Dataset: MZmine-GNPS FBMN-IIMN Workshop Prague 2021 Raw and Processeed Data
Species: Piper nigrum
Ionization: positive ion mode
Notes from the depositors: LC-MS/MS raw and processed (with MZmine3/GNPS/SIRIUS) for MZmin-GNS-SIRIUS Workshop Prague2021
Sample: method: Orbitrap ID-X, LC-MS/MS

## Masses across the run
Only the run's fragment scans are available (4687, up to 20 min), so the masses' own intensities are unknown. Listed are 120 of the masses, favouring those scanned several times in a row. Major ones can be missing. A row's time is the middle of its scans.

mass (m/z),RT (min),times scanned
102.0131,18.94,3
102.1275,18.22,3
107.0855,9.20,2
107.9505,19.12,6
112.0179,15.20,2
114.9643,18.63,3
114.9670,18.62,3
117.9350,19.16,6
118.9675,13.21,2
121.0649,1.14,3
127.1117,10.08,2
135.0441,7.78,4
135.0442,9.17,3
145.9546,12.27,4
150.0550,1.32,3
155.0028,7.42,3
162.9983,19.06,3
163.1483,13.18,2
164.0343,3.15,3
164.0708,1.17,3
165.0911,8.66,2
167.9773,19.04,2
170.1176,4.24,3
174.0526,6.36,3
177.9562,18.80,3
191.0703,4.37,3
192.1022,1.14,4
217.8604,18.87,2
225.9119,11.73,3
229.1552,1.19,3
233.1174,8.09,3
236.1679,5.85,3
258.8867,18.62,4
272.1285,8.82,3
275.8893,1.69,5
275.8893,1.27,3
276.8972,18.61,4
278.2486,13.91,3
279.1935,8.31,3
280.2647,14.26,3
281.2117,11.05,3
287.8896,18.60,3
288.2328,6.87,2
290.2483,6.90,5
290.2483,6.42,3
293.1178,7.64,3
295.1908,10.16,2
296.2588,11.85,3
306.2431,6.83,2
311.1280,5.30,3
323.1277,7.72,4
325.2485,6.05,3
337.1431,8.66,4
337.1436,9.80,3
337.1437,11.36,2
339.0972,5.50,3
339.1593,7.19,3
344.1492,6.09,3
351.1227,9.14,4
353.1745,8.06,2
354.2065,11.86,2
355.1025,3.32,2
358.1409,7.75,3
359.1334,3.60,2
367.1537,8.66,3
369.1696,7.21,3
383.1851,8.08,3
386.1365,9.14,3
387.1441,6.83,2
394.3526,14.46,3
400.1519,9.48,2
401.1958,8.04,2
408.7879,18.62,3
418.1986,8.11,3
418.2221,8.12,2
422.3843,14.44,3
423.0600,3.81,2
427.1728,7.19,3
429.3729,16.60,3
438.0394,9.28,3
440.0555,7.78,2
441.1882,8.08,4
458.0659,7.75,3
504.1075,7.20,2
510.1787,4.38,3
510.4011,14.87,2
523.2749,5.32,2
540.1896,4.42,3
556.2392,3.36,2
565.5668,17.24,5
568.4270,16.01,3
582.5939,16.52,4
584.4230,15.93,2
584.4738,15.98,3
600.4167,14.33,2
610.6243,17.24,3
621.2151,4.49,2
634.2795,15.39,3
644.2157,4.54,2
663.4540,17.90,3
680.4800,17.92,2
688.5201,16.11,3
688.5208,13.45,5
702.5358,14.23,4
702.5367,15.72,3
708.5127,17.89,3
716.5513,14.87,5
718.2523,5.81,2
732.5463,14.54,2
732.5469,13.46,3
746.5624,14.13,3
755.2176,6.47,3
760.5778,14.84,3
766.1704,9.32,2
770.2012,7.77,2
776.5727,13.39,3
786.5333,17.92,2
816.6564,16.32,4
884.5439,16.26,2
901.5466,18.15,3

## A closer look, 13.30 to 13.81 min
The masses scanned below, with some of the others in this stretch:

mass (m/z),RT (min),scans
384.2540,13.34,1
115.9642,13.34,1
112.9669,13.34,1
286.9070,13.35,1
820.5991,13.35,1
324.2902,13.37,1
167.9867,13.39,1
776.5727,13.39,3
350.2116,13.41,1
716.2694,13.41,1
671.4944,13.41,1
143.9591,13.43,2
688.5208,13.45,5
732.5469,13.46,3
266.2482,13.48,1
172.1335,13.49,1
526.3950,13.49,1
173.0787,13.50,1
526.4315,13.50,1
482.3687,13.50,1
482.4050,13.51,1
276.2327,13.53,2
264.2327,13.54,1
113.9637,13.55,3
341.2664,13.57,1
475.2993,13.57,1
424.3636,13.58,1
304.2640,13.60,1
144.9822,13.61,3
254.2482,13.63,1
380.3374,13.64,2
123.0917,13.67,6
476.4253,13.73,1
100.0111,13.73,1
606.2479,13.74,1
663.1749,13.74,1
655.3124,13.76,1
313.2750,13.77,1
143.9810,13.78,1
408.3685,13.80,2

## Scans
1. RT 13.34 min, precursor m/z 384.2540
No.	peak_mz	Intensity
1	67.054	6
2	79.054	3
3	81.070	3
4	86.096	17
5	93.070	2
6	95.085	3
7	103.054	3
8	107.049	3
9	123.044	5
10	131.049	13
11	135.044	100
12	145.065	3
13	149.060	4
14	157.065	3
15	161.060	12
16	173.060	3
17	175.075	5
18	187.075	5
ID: C24H33NO3, seen as [M+H]+. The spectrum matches guineensine, CC(C)CNC(=O)C=CC=CCCCCCCC=Cc1ccc2c(c1)OCO2 (MSI level 2). Chain isomers are possible. (Benzodioxoles).
Fragment ions:
187.075 = C12H11O2+
175.075 = C11H11O2+
173.060 = C11H9O2+
161.060 = C10H9O2+
149.060 = C9H9O2+
145.065 = C10H9O+
135.044 = C8H7O2+
131.049 = C9H7O+
123.044 = C7H7O2+
107.049 = C7H7O+
103.054 = C8H7+
95.085 = C7H11+
93.070 = C7H9+
86.096 = C5H12N+
81.070 = C6H9+
79.054 = C6H7+
67.054 = C5H7+

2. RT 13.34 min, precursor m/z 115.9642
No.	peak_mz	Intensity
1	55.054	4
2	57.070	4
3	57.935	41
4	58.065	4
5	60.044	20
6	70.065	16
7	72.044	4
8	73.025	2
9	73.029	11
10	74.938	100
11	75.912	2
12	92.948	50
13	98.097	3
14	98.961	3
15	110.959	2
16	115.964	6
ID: Reads as nickel adduct ion (NiC2H4NO+). Confidence 0.86.

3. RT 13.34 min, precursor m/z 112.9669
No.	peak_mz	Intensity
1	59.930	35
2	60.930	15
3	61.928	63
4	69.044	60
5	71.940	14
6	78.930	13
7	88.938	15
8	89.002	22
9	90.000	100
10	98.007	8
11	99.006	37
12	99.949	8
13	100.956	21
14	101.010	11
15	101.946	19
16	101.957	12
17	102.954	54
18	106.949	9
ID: Reads as inorganic or metal-containing ion. Confidence 0.80.

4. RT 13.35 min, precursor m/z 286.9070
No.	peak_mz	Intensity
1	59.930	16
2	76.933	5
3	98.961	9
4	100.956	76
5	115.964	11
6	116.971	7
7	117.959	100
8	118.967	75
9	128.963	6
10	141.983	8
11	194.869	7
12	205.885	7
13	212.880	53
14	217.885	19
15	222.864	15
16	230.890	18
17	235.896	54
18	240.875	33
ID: Reads as inorganic or metal-containing ion. Confidence 0.80.

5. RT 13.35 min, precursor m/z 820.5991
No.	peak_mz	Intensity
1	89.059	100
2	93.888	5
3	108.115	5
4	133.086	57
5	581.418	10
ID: Tentative composition C40H86NO15+. Confidence 0.65.
Fragment ions:
133.086 = C6H13O3+
89.059 = C4H9O2+
Structure candidates for C40H82O15 [M+NH4]+, most likely first:
CCCCCCCCCCCCOCCOCCOCCOCCOCCOCCOCCOCCOCCOCCOCCOCCOCCOCCO: 13%
CCCCCCOCCOCCOCCOCCOCCOCCOCCOCCOCCOCCOCCOCCOCCOCCOCCCCCC: 5%
none of these: 82%

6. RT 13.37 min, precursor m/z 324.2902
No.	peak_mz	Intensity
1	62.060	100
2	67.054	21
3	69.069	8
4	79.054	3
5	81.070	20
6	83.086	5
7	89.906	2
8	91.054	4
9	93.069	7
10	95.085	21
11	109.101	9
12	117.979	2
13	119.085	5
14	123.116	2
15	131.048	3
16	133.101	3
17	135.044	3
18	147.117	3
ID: [M+H]+ of NAE 18:2, C20H37NO2. Confidence 0.97.
Fragment ions:
119.085 = C9H11+
109.101 = C8H13+
95.085 = C7H11+
93.069 = C7H9+
83.086 = C6H11+
81.070 = C6H9+
69.069 = C5H9+
67.054 = C5H7+
62.060 = C2H8NO+

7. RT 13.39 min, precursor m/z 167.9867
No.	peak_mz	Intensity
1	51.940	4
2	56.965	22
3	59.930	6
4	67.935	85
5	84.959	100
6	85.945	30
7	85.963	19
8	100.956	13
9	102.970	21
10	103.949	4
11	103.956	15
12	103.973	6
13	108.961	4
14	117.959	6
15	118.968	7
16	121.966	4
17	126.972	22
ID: Reads as inorganic or metal-containing ion. Confidence 0.80.

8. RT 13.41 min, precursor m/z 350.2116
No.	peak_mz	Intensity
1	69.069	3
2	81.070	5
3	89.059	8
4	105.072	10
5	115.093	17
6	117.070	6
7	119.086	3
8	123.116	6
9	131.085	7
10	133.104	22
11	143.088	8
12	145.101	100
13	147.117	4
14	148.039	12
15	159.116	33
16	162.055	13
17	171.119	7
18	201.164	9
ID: Tentative composition C23H28NO2+. Confidence 0.76.
Fragment ions:
201.164 = C15H21+
162.055 = C9H8NO2+
159.116 = C12H15+
148.039 = C8H6NO2+
145.101 = C11H13+
131.085 = C10H11+
123.116 = C9H15+
117.070 = C9H9+
81.070 = C6H9+

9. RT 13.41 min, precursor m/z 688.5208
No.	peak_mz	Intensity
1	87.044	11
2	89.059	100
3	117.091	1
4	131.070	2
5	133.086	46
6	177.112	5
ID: C34H74NO12+; most likely C34H70O12 as [M+NH4]+. No structure assigned. Confidence 0.88. Likely class: Organooxygen compounds.
Fragment ions:
177.112 = C8H17O4+
133.086 = C6H13O3+
89.059 = C4H9O2+
87.044 = C4H7O2+
Structure candidates for C34H70O12 [M+NH4]+, most likely first:
CCCCCCCCCCCCOCCOCCOCCOCCOCCOCCOCCOCCOCCOCCOCCO: 36%
CCCCCCCCCCC(C)OCCOCCOCCOCCOCCOCCOCCOCCOCCOCCOCCO (in silico): 4%
none of these: 60%

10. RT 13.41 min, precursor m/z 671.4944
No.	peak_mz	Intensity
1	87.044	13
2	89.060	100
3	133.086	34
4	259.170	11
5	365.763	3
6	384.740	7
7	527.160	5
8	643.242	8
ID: Elutes with scan 9, and the two masses fit one molecule, C34H70O12, as [M+NH4]+ there and [M+H]+ here. So this ion is probably C34H71O12+.
Fragment ions:
133.086 = C6H13O3+
89.060 = C4H9O2+
87.044 = C4H7O2+

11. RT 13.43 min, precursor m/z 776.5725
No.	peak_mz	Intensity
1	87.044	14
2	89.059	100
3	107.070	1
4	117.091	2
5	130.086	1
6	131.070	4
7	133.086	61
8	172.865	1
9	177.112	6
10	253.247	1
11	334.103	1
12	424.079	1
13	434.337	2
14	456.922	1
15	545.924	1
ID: Tentative composition C38H82NO14+. Confidence 0.50. Likely class: Organooxygen compounds.
Fragment ions:
177.112 = C8H17O4+
133.086 = C6H13O3+
89.059 = C4H9O2+
87.044 = C4H7O2+
Structure candidates for C38H78O14 [M+NH4]+, most likely first:
CCCCCCCCCCCCOCCOCCOCCOCCOCCOCCOCCOCCOCCOCCOCCOCCOCCO: 42%
none of these: 58%

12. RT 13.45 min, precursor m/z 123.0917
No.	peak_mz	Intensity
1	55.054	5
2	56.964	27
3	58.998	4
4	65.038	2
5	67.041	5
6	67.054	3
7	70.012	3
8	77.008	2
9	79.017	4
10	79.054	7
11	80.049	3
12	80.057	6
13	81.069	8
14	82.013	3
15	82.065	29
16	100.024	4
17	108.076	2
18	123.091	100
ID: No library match. No formula scored well. Small ions: 82.065 C5H8N+, 81.069 C6H9+, 80.049 C5H6N+, 79.054 C6H7+, 67.054 C5H7+, 65.038 C5H5+, 55.054 C4H7+.

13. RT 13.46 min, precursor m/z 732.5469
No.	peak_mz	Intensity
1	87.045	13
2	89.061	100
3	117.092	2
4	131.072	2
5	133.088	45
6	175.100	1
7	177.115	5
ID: Ion formula C36H78NO13+; adduct and structure open. This scan alone may not settle the call.

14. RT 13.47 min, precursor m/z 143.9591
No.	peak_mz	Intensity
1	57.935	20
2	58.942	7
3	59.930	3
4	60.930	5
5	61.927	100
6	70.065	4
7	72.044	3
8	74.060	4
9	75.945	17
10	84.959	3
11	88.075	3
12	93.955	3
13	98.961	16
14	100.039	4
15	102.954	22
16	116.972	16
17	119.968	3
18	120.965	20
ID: Reads as inorganic or metal-containing ion. Confidence 0.80.

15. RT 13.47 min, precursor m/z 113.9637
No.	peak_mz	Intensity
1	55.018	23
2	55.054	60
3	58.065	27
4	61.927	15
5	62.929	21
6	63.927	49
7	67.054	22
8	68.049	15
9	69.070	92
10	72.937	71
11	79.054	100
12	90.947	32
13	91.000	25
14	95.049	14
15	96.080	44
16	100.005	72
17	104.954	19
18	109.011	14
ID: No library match. No formula scored well.

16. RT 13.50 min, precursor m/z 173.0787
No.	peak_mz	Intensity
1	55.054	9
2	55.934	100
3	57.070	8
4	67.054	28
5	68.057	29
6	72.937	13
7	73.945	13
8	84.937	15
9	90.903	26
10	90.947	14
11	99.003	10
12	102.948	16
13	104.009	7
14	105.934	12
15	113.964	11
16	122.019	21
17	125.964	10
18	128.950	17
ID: Reads as inorganic or metal-containing ion. This scan alone may not settle the call. Confidence 0.78.

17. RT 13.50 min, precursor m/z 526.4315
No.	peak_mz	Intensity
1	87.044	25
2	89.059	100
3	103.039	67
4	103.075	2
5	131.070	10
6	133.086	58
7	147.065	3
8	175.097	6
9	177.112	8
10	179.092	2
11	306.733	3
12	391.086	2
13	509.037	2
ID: [M+NH4]+ of C27H56O8; a weak lead is CCCCCCCCCCCCCOCCOCCOCCOCCOCCOCCOCCO or something close to it. Confidence 0.52. Likely class: Organooxygen compounds.
Fragment ions:
175.097 = C8H15O4+
131.070 = C6H11O3+
103.039 = C4H7O3+
87.044 = C4H7O2+

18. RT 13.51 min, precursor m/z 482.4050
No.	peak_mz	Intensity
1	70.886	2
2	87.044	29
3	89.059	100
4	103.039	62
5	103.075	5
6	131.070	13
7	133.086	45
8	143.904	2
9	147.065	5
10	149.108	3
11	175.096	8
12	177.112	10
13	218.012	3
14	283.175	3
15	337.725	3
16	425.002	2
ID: [M+NH4]+ of C25H52O7; a weak lead is CCCCCCCCCCCCCOCCOCCOCCOCCOCCOCCO or something close to it. Confidence 0.53. Likely class: Organooxygen compounds.
Fragment ions:
175.096 = C8H15O4+
147.065 = C6H11O4+
131.070 = C6H11O3+
103.075 = C5H11O2+
103.039 = C4H7O3+
87.044 = C4H7O2+

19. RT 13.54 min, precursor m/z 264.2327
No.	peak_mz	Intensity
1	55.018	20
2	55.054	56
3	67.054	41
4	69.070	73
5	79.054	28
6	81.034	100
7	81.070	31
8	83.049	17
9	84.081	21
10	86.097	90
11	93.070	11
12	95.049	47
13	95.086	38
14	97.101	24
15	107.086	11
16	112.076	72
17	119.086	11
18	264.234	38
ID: Tentatively the lipid FA 12:2 amide of piperidine (C17H29NO, [M+H]+). Confidence 0.73.
Fragment ions:
264.234 = C17H30NO+ (precursor)
119.086 = C9H11+
112.076 = C6H10NO+
107.086 = C8H11+
97.101 = C7H13+
95.086 = C7H11+
95.049 = C6H7O+
93.070 = C7H9+
86.097 = C5H12N+
84.081 = C5H10N+
83.049 = C5H7O+
81.070 = C6H9+
81.034 = C5H5O+
79.054 = C6H7+
69.070 = C5H9+
67.054 = C5H7+
55.054 = C4H7+
55.018 = C3H3O+

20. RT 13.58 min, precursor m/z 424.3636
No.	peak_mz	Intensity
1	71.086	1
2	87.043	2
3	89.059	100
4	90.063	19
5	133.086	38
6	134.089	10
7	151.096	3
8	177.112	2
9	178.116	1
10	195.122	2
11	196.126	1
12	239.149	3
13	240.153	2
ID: Likely Laureth-5, CCCCCCCCCCCCOCCOCCOCCOCCOCCO or a close isomer (C22H46O6, [M+NH4]+). Confidence 0.77. Likely class: Organooxygen compounds.

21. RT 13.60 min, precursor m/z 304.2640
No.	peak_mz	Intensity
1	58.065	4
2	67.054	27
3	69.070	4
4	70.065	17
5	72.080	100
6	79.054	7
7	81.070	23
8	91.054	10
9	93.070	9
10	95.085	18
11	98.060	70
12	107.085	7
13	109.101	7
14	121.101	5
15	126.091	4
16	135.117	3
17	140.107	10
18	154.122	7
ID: Tentatively the lipid FA 16:3 amide of pyrrolidine (C20H33NO, [M+H]+). Confidence 0.80.
Fragment ions:
154.122 = C9H16NO+
140.107 = C8H14NO+
121.101 = C9H13+
109.101 = C8H13+
107.085 = C8H11+
98.060 = C5H8NO+
95.085 = C7H11+
93.070 = C7H9+
91.054 = C7H7+
81.070 = C6H9+
79.054 = C6H7+
72.080 = C4H10N+
70.065 = C4H8N+
67.054 = C5H7+

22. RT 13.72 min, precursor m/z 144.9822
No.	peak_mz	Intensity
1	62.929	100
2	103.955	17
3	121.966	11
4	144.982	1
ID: Reads as inorganic or metal-containing ion. Confidence 0.80.

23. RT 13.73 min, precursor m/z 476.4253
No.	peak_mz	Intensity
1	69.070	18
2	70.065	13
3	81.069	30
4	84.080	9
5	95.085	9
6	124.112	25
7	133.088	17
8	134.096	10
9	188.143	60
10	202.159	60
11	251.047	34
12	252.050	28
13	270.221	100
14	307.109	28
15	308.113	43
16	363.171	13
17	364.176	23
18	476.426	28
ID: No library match. Candidate ion formulas, none certain: C34H54N+ 0.25. Small ions: 134.096 C9H12N+, 124.112 C8H14N+, 95.085 C7H11+, 84.080 C5H10N+, 81.069 C6H9+, 70.065 C4H8N+, 69.070 C5H9+.

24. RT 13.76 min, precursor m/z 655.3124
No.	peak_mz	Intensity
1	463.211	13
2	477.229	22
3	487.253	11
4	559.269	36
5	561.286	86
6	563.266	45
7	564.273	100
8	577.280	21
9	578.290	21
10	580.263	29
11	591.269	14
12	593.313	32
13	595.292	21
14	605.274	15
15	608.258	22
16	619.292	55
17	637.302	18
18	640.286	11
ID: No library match. Candidate ion formulas, none certain: C37H43N4O7+ 0.15.

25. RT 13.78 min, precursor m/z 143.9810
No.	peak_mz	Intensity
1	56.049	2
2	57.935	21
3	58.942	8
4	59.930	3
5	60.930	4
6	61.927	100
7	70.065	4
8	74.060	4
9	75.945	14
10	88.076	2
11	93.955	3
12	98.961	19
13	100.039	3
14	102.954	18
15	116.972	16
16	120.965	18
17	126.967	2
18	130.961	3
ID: Reads as inorganic or metal-containing ion. Confidence 0.80.

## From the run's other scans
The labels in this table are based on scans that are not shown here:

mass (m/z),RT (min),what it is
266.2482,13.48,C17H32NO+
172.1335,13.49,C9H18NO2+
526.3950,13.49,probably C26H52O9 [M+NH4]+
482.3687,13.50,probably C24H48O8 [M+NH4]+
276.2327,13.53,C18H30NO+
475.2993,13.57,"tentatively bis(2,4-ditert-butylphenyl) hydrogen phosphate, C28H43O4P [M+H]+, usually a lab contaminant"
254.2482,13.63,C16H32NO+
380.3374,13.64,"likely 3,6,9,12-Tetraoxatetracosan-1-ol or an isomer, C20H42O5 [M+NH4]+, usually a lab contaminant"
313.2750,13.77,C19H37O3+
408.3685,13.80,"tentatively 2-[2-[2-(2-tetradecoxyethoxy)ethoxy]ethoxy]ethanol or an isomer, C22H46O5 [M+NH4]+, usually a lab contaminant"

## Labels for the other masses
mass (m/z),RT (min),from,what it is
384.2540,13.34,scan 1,"putatively guineensine or an isomer, C24H33NO3 [M+H]+"
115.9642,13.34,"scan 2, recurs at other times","probably a nickel adduct ion (perhaps background, or a peak's tail)"
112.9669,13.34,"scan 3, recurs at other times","probably an inorganic or metal-containing ion (perhaps background, or a peak's tail)"
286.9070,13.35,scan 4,probably an inorganic or metal-containing ion
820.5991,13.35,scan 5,tentatively C40H86NO15+
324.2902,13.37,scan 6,"NAE 18:2, C20H37NO2 [M+H]+"
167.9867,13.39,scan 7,probably an inorganic or metal-containing ion
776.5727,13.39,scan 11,tentatively C38H82NO14+
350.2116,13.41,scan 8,tentatively C23H28NO2+
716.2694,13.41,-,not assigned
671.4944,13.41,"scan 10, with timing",probably [M+H]+ of the molecule that gives 688.5208 (C34H70O12)
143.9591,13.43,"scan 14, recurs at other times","probably an inorganic or metal-containing ion (perhaps background, or a peak's tail)"
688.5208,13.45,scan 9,probably C34H70O12 [M+NH4]+
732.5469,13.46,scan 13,probably C36H78NO13+
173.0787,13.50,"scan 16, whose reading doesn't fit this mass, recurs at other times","not assigned (perhaps background, or a peak's tail)"
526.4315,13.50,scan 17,"tentatively CCCCCCCCCCCCCOCCOCCOCCOCCOCCOCCOCCO or an isomer, C27H56O8 [M+NH4]+, usually a lab contaminant"
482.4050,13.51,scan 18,"tentatively CCCCCCCCCCCCCOCCOCCOCCOCCOCCOCCO or an isomer, C25H52O7 [M+NH4]+, usually a lab contaminant"
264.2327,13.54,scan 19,"tentatively FA 12:2 amide of piperidine, C17H29NO [M+H]+"
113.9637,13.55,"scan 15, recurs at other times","not assigned (perhaps background, or a peak's tail)"
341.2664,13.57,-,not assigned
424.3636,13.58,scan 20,"likely Laureth-5 or an isomer, C22H46O6 [M+NH4]+, usually a lab contaminant"
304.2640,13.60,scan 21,"tentatively FA 16:3 amide of pyrrolidine, C20H33NO [M+H]+"
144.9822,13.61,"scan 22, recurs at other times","probably an inorganic or metal-containing ion (perhaps background, or a peak's tail)"
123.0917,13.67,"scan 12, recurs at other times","not assigned (perhaps background, or a peak's tail)"
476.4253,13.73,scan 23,not assigned
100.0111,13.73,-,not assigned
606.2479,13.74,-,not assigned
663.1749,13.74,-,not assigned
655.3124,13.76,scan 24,not assigned
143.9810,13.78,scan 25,probably an inorganic or metal-containing ion

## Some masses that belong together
- At 13.45 min, 2 masses probably come from one molecule, C34H70O12: 688.5208 [M+NH4]+ and 671.4944 [M+H]+.